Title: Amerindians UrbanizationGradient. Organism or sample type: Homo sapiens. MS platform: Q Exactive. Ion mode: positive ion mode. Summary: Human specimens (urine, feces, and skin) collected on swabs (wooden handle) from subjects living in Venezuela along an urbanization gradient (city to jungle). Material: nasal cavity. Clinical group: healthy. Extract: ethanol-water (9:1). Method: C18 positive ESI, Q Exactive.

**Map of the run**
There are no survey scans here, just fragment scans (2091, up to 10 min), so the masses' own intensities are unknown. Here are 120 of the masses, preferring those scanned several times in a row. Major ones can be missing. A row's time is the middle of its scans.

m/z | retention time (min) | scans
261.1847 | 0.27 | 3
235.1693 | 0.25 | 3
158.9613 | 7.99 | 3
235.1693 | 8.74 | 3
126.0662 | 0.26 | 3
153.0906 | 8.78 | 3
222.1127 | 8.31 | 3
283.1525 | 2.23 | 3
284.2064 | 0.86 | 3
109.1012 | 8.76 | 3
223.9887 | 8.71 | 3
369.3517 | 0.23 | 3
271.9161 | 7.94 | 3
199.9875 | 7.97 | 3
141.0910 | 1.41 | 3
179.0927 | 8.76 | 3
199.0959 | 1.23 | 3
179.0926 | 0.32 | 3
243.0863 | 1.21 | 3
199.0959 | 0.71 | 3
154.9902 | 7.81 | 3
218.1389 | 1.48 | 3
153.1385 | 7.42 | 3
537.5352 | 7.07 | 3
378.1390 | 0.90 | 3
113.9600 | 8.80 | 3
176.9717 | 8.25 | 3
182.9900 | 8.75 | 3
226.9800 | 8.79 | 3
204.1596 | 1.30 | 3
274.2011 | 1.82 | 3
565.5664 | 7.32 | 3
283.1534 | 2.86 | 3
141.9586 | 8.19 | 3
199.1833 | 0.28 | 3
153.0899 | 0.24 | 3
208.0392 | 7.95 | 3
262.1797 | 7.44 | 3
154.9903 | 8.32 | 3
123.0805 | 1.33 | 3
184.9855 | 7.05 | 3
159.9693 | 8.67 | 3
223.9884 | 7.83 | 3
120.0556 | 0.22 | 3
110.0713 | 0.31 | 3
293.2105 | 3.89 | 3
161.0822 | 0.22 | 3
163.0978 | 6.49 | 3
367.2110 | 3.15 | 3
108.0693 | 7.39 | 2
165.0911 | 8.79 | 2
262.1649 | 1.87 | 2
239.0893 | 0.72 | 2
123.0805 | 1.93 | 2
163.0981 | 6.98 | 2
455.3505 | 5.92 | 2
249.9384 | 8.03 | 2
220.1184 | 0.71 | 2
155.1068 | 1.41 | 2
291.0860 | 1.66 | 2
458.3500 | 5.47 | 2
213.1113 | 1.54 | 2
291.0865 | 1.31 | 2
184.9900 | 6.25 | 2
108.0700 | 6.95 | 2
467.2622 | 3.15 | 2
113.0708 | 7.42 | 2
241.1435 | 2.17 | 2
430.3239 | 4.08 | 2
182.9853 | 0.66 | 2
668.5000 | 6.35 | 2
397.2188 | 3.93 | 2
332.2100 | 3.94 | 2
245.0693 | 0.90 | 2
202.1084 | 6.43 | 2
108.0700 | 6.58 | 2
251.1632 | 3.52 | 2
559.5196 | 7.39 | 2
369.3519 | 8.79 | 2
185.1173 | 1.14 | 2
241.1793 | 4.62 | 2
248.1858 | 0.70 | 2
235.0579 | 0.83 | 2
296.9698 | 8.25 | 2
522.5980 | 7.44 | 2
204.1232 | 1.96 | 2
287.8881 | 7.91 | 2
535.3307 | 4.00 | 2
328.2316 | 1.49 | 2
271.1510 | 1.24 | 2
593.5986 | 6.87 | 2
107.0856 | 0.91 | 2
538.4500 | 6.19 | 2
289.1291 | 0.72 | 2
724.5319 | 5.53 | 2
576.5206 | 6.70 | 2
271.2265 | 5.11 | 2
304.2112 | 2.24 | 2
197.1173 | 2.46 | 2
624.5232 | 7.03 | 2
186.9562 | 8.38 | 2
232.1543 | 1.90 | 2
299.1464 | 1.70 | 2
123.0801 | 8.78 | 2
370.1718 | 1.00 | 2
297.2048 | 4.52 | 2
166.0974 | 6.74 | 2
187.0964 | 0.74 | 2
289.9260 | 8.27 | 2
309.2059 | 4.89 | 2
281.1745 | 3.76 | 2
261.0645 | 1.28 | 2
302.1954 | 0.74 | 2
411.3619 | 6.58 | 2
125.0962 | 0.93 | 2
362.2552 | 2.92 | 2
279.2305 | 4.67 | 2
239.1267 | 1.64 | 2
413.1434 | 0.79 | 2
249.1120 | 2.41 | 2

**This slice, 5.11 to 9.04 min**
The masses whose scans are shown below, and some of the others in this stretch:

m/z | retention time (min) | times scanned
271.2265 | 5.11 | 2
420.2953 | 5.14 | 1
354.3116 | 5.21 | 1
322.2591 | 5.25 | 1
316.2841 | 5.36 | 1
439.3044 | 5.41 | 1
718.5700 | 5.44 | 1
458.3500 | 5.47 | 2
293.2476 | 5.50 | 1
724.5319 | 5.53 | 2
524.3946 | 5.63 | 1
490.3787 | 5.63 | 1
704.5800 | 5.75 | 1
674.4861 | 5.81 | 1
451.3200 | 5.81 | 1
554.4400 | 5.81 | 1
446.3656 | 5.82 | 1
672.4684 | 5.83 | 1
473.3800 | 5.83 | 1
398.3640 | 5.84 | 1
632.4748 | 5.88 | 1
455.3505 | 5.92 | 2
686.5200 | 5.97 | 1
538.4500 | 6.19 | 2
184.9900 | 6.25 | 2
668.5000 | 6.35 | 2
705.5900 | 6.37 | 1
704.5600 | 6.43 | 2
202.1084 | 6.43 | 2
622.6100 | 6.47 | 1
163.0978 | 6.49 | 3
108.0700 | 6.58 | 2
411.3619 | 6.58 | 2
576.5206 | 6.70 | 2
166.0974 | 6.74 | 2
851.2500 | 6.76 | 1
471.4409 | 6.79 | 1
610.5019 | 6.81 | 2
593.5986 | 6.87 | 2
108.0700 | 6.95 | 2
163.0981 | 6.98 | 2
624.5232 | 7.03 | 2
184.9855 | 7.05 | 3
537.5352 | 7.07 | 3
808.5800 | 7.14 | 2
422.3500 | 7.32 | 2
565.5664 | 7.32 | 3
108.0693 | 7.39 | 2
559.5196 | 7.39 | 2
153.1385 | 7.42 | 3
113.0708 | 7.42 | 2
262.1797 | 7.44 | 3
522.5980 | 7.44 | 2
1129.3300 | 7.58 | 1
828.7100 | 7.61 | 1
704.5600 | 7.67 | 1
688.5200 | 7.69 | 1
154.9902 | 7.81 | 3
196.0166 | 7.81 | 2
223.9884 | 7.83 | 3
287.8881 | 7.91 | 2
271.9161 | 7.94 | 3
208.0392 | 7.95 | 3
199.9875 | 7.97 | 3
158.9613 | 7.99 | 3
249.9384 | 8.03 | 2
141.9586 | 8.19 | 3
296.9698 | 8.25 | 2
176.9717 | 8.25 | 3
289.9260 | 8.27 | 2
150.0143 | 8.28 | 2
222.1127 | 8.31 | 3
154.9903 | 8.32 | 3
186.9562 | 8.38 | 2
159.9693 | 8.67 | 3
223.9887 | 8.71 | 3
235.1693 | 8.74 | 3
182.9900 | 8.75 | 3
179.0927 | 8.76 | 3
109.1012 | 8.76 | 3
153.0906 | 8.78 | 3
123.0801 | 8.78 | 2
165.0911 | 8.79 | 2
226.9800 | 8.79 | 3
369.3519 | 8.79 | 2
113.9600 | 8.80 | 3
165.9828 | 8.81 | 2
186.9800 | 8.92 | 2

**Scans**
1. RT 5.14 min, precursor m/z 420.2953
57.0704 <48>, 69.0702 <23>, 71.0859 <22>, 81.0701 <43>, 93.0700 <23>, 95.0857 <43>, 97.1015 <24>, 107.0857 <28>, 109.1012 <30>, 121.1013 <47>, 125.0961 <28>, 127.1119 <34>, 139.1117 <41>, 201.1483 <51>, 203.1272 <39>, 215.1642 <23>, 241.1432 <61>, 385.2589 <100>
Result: Tentative composition C21H42NO7+.
Peak formulas, by exact mass:
  57.0704 C4H9+
  69.0702 C5H9+
  71.0859 C5H11+
  81.0701 C6H9+
  93.0700 C7H9+
  95.0857 C7H11+
  97.1015 C7H13+
  107.0857 C8H11+
  109.1012 C8H13+
  127.1119 C8H15O+
  139.1117 C9H15O+
  201.1483 C11H21O3+
  203.1272 C10H19O4+
  215.1642 C12H23O3+
  385.2589 C21H37O6+ (loss of H2O + NH3)

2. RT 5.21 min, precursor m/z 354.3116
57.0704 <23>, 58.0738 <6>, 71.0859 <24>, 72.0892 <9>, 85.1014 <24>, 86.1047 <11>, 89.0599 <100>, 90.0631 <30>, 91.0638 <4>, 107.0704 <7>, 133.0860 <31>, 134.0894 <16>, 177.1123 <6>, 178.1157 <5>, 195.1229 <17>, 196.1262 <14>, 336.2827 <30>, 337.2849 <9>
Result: Low-mass fragments fit 107.0704 C4H11O3+, 89.0599 C4H9O2+, 85.1014 C6H13+, 71.0859 C5H11+, 57.0704 C4H9+. Commonly read as 89.0599 (polyethylene glycol unit), though other structures fit.

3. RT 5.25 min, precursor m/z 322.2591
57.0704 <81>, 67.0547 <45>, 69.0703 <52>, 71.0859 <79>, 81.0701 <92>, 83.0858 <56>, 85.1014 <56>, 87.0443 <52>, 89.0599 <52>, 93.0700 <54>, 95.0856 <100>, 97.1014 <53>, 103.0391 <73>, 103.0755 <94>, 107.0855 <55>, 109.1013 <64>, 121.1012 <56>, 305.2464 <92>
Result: C16H36NO5+; most likely C16H32O5 as [M+NH4]+. No structure assigned. A better scan would help confirm this. Confidence 0.90.
Peak formulas, by exact mass:
  57.0704 C4H9+
  67.0547 C5H7+
  69.0703 C5H9+
  71.0859 C5H11+
  81.0701 C6H9+
  83.0858 C6H11+
  85.1014 C6H13+
  87.0443 C4H7O2+
  89.0599 C4H9O2+
  93.0700 C7H9+
  95.0856 C7H11+
  97.1014 C7H13+
  103.0391 C4H7O3+
  103.0755 C5H11O2+
  107.0855 C8H11+
  109.1013 C8H13+

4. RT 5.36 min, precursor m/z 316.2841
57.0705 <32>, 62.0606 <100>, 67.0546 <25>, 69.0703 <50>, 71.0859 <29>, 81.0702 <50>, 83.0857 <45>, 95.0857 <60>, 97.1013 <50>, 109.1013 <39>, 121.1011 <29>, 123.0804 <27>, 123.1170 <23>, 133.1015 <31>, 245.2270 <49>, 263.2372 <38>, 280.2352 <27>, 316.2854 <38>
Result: Tentative composition C18H38NO3+. Confidence 0.78.
Peak formulas, by exact mass:
  57.0705 C4H9+
  67.0546 C5H7+
  69.0703 C5H9+
  71.0859 C5H11+
  81.0702 C6H9+
  83.0857 C6H11+
  95.0857 C7H11+
  97.1013 C7H13+
  109.1013 C8H13+
  123.1170 C9H15+
  245.2270 C18H29+
  263.2372 C18H31O+ (loss of 2 H2O + NH3)
  316.2854 C18H38NO3+ (precursor)

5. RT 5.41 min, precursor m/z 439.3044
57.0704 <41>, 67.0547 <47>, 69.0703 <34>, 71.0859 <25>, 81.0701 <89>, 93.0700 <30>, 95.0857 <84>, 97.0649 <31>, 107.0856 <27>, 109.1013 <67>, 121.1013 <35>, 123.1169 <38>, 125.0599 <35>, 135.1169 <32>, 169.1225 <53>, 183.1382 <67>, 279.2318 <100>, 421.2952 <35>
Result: Formula only (level 4): ion C25H43O6+; adduct uncertain.
Peak formulas, by exact mass:
  57.0704 C4H9+
  67.0547 C5H7+
  69.0703 C5H9+
  71.0859 C5H11+
  81.0701 C6H9+
  93.0700 C7H9+
  95.0857 C7H11+
  97.0649 C6H9O+
  107.0856 C8H11+
  109.1013 C8H13+
  123.1169 C9H15+
  125.0599 C7H9O2+
  135.1169 C10H15+
  169.1225 C10H17O2+
  183.1382 C11H19O2+
  279.2318 C18H31O2+
  421.2952 C25H41O5+ (loss of H2O)

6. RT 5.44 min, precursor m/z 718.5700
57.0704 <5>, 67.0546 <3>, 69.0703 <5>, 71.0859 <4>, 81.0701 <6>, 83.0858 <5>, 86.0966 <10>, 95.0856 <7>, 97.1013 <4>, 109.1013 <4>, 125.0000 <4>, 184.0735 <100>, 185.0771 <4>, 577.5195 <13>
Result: C40H81NO7P+; most likely C40H80NO7P as [M+H]+. No structure assigned. Confidence 0.93. Likely class: Glycerophospholipids.
Peak formulas, by exact mass:
  57.0704 C4H9+
  69.0703 C5H9+
  71.0859 C5H11+
  81.0701 C6H9+
  83.0858 C6H11+
  86.0966 C5H12N+
  95.0856 C7H11+
  109.1013 C8H13+
  125.0000 C2H6O4P+
  184.0735 C5H15NO4P+
  577.5195 C37H69O4+

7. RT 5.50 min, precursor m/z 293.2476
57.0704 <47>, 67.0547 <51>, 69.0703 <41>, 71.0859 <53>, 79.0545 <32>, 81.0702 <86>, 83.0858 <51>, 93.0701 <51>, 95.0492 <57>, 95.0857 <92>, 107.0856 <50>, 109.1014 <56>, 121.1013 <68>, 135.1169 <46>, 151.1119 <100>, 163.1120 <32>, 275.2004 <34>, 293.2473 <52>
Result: The ion is C19H33O2+. Confidence 0.91.
Peak formulas, by exact mass:
  57.0704 C4H9+
  67.0547 C5H7+
  69.0703 C5H9+
  71.0859 C5H11+
  79.0545 C6H7+
  81.0702 C6H9+
  83.0858 C6H11+
  93.0701 C7H9+
  95.0492 C6H7O+
  95.0857 C7H11+
  107.0856 C8H11+
  109.1014 C8H13+
  135.1169 C10H15+
  151.1119 C10H15O+
  163.1120 C11H15O+
  293.2473 C19H33O2+ (precursor)

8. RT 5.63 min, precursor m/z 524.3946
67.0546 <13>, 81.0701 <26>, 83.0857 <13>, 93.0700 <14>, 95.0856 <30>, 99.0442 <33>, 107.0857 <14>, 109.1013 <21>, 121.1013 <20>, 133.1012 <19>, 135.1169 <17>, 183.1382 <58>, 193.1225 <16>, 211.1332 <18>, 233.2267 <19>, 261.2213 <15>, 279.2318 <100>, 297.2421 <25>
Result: Tentative composition C30H54NO6+. This ion alone may not settle the call. Confidence 0.69.
Peak formulas, by exact mass:
  67.0546 C5H7+
  81.0701 C6H9+
  83.0857 C6H11+
  93.0700 C7H9+
  95.0856 C7H11+
  99.0442 C5H7O2+
  107.0857 C8H11+
  109.1013 C8H13+
  135.1169 C10H15+
  183.1382 C11H19O2+
  193.1225 C12H17O2+
  211.1332 C12H19O3+
  233.2267 C17H29+
  261.2213 C18H29O+
  279.2318 C18H31O2+
  297.2421 C18H33O3+

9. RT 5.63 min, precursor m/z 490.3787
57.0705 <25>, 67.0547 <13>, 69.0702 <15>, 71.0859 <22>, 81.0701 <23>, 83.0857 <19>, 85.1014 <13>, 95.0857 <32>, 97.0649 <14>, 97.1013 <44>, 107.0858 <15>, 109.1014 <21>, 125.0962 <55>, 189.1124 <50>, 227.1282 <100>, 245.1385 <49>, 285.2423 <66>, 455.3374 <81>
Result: Low-mass fragments fit 109.1014 C8H13+, 107.0858 C8H11+, 97.1013 C7H13+, 97.0649 C6H9O+, 95.0857 C7H11+, 85.1014 C6H13+, 83.0857 C6H11+, 81.0701 C6H9+, 71.0859 C5H11+, 69.0702 C5H9+, 67.0547 C5H7+, 57.0705 C4H9+.

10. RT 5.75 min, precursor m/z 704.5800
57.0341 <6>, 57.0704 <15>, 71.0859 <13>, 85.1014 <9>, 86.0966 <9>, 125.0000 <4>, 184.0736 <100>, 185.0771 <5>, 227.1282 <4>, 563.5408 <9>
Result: Formula candidates: C41H79NNaO6+ 0.10. Low-mass fragments fit 86.0966 C5H12N+, 85.1014 C6H13+, 71.0859 C5H11+, 57.0704 C4H9+, 57.0341 C3H5O+.

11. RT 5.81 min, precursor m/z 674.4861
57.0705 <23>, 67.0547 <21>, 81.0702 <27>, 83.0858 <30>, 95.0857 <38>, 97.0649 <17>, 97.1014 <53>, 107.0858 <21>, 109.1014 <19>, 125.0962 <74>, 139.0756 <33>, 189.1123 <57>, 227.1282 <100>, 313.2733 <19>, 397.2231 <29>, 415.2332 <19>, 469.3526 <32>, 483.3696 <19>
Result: Tentative composition C36H68NO10+.
Peak formulas, by exact mass:
  57.0705 C4H9+
  67.0547 C5H7+
  81.0702 C6H9+
  83.0858 C6H11+
  95.0857 C7H11+
  97.0649 C6H9O+
  97.1014 C7H13+
  107.0858 C8H11+
  109.1014 C8H13+
  139.0756 C8H11O2+
  189.1123 C9H17O4+
  227.1282 C12H19O4+
  313.2733 C19H37O3+
  415.2332 C21H35O8+
  469.3526 C27H49O6+
  483.3696 C28H51O6+

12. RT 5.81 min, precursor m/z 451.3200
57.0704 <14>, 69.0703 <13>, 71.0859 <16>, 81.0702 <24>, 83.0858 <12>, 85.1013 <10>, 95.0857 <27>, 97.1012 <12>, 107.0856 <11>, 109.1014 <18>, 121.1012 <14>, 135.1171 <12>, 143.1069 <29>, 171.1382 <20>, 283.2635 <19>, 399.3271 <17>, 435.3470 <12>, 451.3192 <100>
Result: Formula candidates: C30H43O3+ 0.82. If C30H43O3+: fragment formulas: 283.2635 C18H35O2+, 171.1382 C10H19O2+, 143.1069 C8H15O2+, 135.1171 C10H15+, 109.1014 C8H13+, 107.0856 C8H11+, 97.1012 C7H13+, 95.0857 C7H11+, 85.1013 C6H13+, 83.0858 C6H11+, 81.0702 C6H9+, 71.0859 C5H11+, 69.0703 C5H9+, 57.0704 C4H9+.

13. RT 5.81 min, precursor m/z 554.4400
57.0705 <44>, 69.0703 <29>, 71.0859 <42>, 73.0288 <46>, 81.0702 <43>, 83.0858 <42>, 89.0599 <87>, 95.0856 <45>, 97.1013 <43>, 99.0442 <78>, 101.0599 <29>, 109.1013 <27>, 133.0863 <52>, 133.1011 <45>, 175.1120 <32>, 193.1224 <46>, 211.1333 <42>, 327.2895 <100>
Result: C32H60NO6+; most likely C32H56O6 as [M+NH4]+. No structure assigned. A better scan would help confirm this. Confidence 0.80.
Peak formulas, by exact mass:
  57.0705 C4H9+
  69.0703 C5H9+
  71.0859 C5H11+
  73.0288 C3H5O2+
  81.0702 C6H9+
  83.0858 C6H11+
  95.0856 C7H11+
  97.1013 C7H13+
  99.0442 C5H7O2+
  101.0599 C5H9O2+
  109.1013 C8H13+
  175.1120 C12H15O+
  193.1224 C12H17O2+
  211.1333 C12H19O3+
  327.2895 C20H39O3+

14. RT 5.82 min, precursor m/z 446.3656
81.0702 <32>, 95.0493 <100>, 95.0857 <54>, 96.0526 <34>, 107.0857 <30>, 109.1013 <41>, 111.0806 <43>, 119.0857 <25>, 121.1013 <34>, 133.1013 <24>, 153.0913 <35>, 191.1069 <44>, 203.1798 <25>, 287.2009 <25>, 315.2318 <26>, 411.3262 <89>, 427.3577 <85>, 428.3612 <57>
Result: Tentative composition C28H48NO3+. This ion alone may not settle the call. Confidence 0.56.
Peak formulas, by exact mass:
  81.0702 C6H9+
  95.0493 C6H7O+
  95.0857 C7H11+
  107.0857 C8H11+
  109.1013 C8H13+
  111.0806 C7H11O+
  119.0857 C9H11+
  153.0913 C9H13O2+
  191.1069 C12H15O2+
  203.1798 C15H23+
  287.2009 C19H27O2+
  315.2318 C21H31O2+
  411.3262 C28H43O2+ (loss of H2O + NH3)

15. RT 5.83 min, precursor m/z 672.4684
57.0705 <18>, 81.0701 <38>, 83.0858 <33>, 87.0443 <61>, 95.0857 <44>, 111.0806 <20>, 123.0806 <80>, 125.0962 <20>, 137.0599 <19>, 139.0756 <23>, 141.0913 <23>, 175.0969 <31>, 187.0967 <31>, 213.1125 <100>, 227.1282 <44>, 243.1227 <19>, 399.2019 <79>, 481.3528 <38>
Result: Tentative composition C36H66NO10+.
Peak formulas, by exact mass:
  57.0705 C4H9+
  81.0701 C6H9+
  83.0858 C6H11+
  87.0443 C4H7O2+
  95.0857 C7H11+
  111.0806 C7H11O+
  137.0599 C8H9O2+
  139.0756 C8H11O2+
  141.0913 C8H13O2+
  175.0969 C8H15O4+
  187.0967 C9H15O4+
  213.1125 C11H17O4+
  227.1282 C12H19O4+
  243.1227 C12H19O5+
  399.2019 C20H31O8+
  481.3528 C28H49O6+

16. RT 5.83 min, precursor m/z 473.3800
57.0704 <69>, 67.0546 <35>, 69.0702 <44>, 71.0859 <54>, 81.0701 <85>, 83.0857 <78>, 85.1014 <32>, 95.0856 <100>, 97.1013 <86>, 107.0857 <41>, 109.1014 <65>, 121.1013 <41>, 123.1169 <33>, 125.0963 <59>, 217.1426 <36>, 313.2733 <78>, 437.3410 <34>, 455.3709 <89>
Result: Formula candidates: C31H53OS+ 0.35. Mass differences fit H2O to 455.3709. Low-mass fragments fit 123.1169 C9H15+, 109.1014 C8H13+, 107.0857 C8H11+, 97.1013 C7H13+, 95.0856 C7H11+, 85.1014 C6H13+, 83.0857 C6H11+, 81.0701 C6H9+, 71.0859 C5H11+, 69.0702 C5H9+, 67.0546 C5H7+, 57.0704 C4H9+.

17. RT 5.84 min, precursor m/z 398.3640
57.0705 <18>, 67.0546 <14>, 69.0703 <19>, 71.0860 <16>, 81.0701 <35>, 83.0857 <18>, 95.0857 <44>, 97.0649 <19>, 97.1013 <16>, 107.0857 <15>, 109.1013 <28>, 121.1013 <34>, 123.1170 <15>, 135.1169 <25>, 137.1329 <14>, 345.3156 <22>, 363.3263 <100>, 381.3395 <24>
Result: C24H48NO3+; most likely C24H44O3 as [M+NH4]+. No structure assigned. Confidence 0.95.
Chance of each structure for C24H44O3 [M+NH4]+:
  O=C1CCCCCCCCCCCCCCCCCCC(=O)OCCCC1 (in silico) 0.06
  21-(oxetan-3-yl)henicos-20-enoic acid, O=C(O)CCCCCCCCCCCCCCCCCCC=CC1COC1 0.03
  not listed 0.91
Peak formulas, by exact mass:
  57.0705 C4H9+
  67.0546 C5H7+
  69.0703 C5H9+
  71.0860 C5H11+
  81.0701 C6H9+
  83.0857 C6H11+
  95.0857 C7H11+
  97.0649 C6H9O+
  97.1013 C7H13+
  107.0857 C8H11+
  109.1013 C8H13+
  123.1170 C9H15+
  135.1169 C10H15+
  137.1329 C10H17+
  345.3156 C24H41O+ (loss of 2 H2O + NH3)
  363.3263 C24H43O2+ (loss of H2O + NH3)

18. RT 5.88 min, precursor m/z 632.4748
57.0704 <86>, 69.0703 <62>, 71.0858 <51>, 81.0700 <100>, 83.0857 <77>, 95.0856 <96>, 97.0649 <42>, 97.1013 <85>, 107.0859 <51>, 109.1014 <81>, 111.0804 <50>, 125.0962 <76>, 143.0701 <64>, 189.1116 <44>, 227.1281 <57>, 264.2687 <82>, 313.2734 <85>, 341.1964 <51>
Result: The ion is C34H66NO9+. Confidence 0.98.
Peak formulas, by exact mass:
  57.0704 C4H9+
  69.0703 C5H9+
  71.0858 C5H11+
  81.0700 C6H9+
  83.0857 C6H11+
  95.0856 C7H11+
  97.0649 C6H9O+
  97.1013 C7H13+
  107.0859 C8H11+
  109.1014 C8H13+
  111.0804 C7H11O+
  143.0701 C7H11O3+
  189.1116 C9H17O4+
  227.1281 C12H19O4+
  264.2687 C18H34N+
  313.2734 C19H37O3+
  341.1964 C18H29O6+

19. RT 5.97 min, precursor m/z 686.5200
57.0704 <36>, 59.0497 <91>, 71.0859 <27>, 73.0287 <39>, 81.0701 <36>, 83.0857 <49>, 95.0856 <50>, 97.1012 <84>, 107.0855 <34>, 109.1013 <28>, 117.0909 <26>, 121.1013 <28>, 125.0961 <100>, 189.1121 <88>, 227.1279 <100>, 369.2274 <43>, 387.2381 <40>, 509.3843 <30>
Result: The ion is C38H72NO9+. Confidence 0.93. Likely class: Glycerolipids.
Peak formulas, by exact mass:
  57.0704 C4H9+
  59.0497 C3H7O+
  71.0859 C5H11+
  73.0287 C3H5O2+
  81.0701 C6H9+
  83.0857 C6H11+
  95.0856 C7H11+
  97.1012 C7H13+
  107.0855 C8H11+
  109.1013 C8H13+
  117.0909 C6H13O2+
  189.1121 C9H17O4+
  227.1279 C12H19O4+
  369.2274 C20H33O6+
  387.2381 C20H35O7+
  509.3843 C30H53O6+

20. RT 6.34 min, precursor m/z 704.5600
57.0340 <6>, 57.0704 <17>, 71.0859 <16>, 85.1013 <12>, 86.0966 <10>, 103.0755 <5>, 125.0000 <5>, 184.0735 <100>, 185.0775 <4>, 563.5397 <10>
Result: Tentative composition C39H79NO7P+. Confidence 0.79. Likely class: Glycerophospholipids.
Peak formulas, by exact mass:
  57.0340 C3H5O+
  57.0704 C4H9+
  71.0859 C5H11+
  85.1013 C6H13+
  86.0966 C5H12N+
  103.0755 C5H11O2+
  125.0000 C2H6O4P+
  184.0735 C5H15NO4P+
  563.5397 C37H71O3+

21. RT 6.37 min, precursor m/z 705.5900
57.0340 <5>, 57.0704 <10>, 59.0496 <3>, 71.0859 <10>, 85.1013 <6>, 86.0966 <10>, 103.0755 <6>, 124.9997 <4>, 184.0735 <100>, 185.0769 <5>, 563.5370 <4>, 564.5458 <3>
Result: sphingomyelin; SM 34:0;O2; C39H81N2O6P; [M+H]+.
Peak formulas, by exact mass:
  57.0340 C3H5O+
  57.0704 C4H9+
  71.0859 C5H11+
  85.1013 C6H13+
  86.0966 C5H12N+
  103.0755 C5H11O2+
  124.9997 C2H6O4P+
  184.0735 C5H15NO4P+

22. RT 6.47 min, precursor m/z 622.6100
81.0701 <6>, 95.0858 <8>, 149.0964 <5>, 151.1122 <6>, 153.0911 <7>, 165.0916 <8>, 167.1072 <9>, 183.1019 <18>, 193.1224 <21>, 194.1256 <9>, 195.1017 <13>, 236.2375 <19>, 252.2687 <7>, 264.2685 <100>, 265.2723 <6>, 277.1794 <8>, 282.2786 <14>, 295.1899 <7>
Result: [M+H]+ of Cer 18:1;O2/22:0, C40H79NO3 (rule-based lipid annotation).
Peak formulas, by exact mass:
  81.0701 C6H9+
  95.0858 C7H11+
  149.0964 C10H13O+
  151.1122 C10H15O+
  153.0911 C9H13O2+
  165.0916 C10H13O2+
  167.1072 C10H15O2+
  183.1019 C10H15O3+
  193.1224 C12H17O2+
  236.2375 C16H30N+
  252.2687 C17H34N+
  264.2685 C18H34N+
  282.2786 C18H36NO+

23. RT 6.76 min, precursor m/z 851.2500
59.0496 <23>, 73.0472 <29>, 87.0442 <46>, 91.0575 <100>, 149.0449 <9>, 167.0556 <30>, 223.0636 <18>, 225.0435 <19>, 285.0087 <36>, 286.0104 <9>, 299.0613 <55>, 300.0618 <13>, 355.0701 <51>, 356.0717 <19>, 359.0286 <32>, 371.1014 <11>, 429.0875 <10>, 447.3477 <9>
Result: Likely siloxane background ion. Confidence 0.95.

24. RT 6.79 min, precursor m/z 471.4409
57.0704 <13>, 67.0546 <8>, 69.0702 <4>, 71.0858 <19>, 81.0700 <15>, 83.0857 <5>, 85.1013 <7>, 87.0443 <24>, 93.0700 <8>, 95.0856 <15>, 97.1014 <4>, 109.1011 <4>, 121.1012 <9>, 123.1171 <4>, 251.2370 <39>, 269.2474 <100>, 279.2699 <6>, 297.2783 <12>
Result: Level 4: C29H58O4 | [M+H]+.
Peak formulas, by exact mass:
  57.0704 C4H9+
  67.0546 C5H7+
  69.0702 C5H9+
  71.0858 C5H11+
  81.0700 C6H9+
  83.0857 C6H11+
  85.1013 C6H13+
  87.0443 C4H7O2+
  93.0700 C7H9+
  95.0856 C7H11+
  109.1011 C8H13+
  123.1171 C9H15+
  251.2370 C17H31O+
  269.2474 C17H33O2+
  297.2783 C19H37O2+

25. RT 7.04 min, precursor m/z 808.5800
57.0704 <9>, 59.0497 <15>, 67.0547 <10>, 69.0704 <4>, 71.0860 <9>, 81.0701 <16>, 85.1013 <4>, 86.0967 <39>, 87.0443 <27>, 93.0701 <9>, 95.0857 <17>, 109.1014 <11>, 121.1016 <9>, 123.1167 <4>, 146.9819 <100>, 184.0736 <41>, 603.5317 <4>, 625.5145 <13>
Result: Tentative composition C44H84NNaO8P+. Confidence 0.75. Likely class: Glycerophospholipids. A better scan would help confirm this.
Peak formulas, by exact mass:
  57.0704 C4H9+
  59.0497 C3H7O+
  67.0547 C5H7+
  69.0704 C5H9+
  71.0860 C5H11+
  81.0701 C6H9+
  86.0967 C5H12N+
  87.0443 C4H7O2+
  93.0701 C7H9+
  95.0857 C7H11+
  109.1014 C8H13+
  123.1167 C9H15+
  146.9819 C2H5NaO4P+
  603.5317 C37H72NaO4+

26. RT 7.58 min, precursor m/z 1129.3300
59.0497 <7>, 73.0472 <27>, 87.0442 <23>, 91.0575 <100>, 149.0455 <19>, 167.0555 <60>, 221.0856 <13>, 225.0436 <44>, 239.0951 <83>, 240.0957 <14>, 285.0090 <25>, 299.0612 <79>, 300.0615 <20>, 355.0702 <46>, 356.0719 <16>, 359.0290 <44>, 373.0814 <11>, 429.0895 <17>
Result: Likely siloxane background ion. Confidence 0.95.

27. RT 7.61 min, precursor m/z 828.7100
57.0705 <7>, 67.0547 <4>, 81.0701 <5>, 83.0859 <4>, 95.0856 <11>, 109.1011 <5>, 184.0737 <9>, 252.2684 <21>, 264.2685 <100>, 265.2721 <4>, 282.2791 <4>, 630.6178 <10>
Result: Low-mass fragments fit 95.0856 C7H11+, 57.0705 C4H9+.

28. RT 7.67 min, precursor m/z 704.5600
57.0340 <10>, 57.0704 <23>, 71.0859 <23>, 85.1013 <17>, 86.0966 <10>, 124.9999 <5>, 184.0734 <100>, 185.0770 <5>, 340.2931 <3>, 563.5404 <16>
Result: Tentative composition C39H79NO7P+. Confidence 0.79. Likely class: Glycerophospholipids.
Peak formulas, by exact mass:
  57.0340 C3H5O+
  57.0704 C4H9+
  71.0859 C5H11+
  85.1013 C6H13+
  86.0966 C5H12N+
  124.9999 C2H6O4P+
  184.0734 C5H15NO4P+
  563.5404 C37H71O3+

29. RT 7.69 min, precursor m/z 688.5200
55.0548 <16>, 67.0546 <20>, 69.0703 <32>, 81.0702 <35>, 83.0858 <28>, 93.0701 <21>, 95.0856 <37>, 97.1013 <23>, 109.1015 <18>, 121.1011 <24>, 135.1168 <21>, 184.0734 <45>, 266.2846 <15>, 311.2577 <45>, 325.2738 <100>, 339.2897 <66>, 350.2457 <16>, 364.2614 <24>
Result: Low-mass fragments fit 135.1168 C10H15+, 109.1015 C8H13+, 97.1013 C7H13+, 95.0856 C7H11+, 93.0701 C7H9+, 83.0858 C6H11+, 81.0702 C6H9+, 69.0703 C5H9+, 67.0546 C5H7+, 55.0548 C4H7+.

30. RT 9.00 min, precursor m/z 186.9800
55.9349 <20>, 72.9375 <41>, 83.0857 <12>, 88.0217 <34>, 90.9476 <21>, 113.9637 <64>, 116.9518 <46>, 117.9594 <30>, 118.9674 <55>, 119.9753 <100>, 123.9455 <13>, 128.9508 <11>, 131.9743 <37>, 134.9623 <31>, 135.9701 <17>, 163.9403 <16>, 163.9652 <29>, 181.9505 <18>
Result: Likely inorganic or metal-containing ion. Confidence 0.80.

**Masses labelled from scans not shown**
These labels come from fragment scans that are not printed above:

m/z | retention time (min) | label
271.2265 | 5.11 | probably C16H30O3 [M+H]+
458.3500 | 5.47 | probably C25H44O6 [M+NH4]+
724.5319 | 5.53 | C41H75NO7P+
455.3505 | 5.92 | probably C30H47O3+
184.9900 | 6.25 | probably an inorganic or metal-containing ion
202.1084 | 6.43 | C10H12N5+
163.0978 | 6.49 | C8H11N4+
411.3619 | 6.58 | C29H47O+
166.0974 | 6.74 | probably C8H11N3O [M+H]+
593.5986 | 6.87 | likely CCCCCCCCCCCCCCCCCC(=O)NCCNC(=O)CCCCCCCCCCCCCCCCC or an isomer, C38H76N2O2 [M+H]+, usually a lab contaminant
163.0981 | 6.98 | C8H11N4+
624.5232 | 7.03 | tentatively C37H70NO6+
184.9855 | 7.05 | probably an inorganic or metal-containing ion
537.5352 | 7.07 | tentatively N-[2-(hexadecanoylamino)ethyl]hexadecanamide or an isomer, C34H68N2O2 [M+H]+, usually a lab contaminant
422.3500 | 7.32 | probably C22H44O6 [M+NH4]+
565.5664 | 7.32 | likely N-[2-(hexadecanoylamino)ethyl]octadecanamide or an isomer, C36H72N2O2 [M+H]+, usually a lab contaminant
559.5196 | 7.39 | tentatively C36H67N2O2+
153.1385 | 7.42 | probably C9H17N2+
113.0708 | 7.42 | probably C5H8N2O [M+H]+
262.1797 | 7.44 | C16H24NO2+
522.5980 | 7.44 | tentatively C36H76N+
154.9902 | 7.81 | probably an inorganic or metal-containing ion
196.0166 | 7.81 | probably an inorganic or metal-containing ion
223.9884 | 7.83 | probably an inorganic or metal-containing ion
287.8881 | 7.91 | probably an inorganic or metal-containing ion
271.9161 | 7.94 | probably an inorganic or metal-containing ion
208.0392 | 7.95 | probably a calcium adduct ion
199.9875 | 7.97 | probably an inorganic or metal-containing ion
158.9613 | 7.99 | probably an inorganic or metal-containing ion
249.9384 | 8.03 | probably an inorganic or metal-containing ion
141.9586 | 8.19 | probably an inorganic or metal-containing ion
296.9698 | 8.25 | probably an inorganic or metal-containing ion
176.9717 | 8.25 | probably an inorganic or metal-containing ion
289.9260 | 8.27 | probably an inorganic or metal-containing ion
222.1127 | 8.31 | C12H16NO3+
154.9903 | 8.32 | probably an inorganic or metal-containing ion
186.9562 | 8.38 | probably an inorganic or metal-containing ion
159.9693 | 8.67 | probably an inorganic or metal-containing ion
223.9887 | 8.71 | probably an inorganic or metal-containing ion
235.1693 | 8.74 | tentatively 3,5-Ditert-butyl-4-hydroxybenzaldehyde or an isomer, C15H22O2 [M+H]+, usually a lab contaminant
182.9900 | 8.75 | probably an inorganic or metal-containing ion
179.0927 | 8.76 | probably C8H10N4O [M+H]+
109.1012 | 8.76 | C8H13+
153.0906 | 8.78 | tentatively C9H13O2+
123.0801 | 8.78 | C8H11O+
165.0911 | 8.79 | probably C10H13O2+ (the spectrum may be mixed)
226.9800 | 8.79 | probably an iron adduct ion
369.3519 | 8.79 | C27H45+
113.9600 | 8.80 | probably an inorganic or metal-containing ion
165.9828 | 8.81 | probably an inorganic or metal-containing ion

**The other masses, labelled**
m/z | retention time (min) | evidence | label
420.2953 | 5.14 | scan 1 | tentatively C21H42NO7+
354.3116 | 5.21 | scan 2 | unassigned
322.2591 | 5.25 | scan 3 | probably C16H32O5 [M+NH4]+
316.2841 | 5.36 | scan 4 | tentatively C18H38NO3+
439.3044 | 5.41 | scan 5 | C25H43O6+
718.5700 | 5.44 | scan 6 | probably C40H80NO7P [M+H]+
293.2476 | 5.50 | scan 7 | C19H33O2+
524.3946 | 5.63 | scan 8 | tentatively C30H54NO6+
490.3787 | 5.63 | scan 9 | unassigned
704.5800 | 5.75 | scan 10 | unassigned
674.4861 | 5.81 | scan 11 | tentatively C36H68NO10+
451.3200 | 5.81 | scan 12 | unassigned
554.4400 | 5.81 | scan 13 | probably C32H56O6 [M+NH4]+
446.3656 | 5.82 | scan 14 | tentatively C28H48NO3+
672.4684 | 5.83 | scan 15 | tentatively C36H66NO10+
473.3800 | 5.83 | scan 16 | unassigned
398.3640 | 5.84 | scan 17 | probably C24H44O3 [M+NH4]+
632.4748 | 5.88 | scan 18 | C34H66NO9+
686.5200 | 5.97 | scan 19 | C38H72NO9+
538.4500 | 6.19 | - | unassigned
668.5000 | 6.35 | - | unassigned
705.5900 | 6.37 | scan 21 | SM 34:0;O2, C39H81N2O6P [M+H]+
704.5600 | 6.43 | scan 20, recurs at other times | tentatively C39H79NO7P+ (perhaps background, or a peak's tail)
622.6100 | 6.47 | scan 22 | Cer 18:1;O2/22:0, C40H79NO3 [M+H]+
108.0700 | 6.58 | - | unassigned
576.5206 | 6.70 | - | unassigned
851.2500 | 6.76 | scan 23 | probably a siloxane background ion
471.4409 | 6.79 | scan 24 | probably C29H58O4 [M+H]+
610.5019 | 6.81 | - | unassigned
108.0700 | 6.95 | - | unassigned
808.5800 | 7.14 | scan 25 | tentatively C44H84NNaO8P+
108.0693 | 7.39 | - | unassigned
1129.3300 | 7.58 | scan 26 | probably a siloxane background ion
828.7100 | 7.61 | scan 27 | unassigned
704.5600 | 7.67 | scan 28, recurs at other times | tentatively C39H79NO7P+ (perhaps background, or a peak's tail)
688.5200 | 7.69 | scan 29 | unassigned
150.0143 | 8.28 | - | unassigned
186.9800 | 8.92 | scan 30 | probably an inorganic or metal-containing ion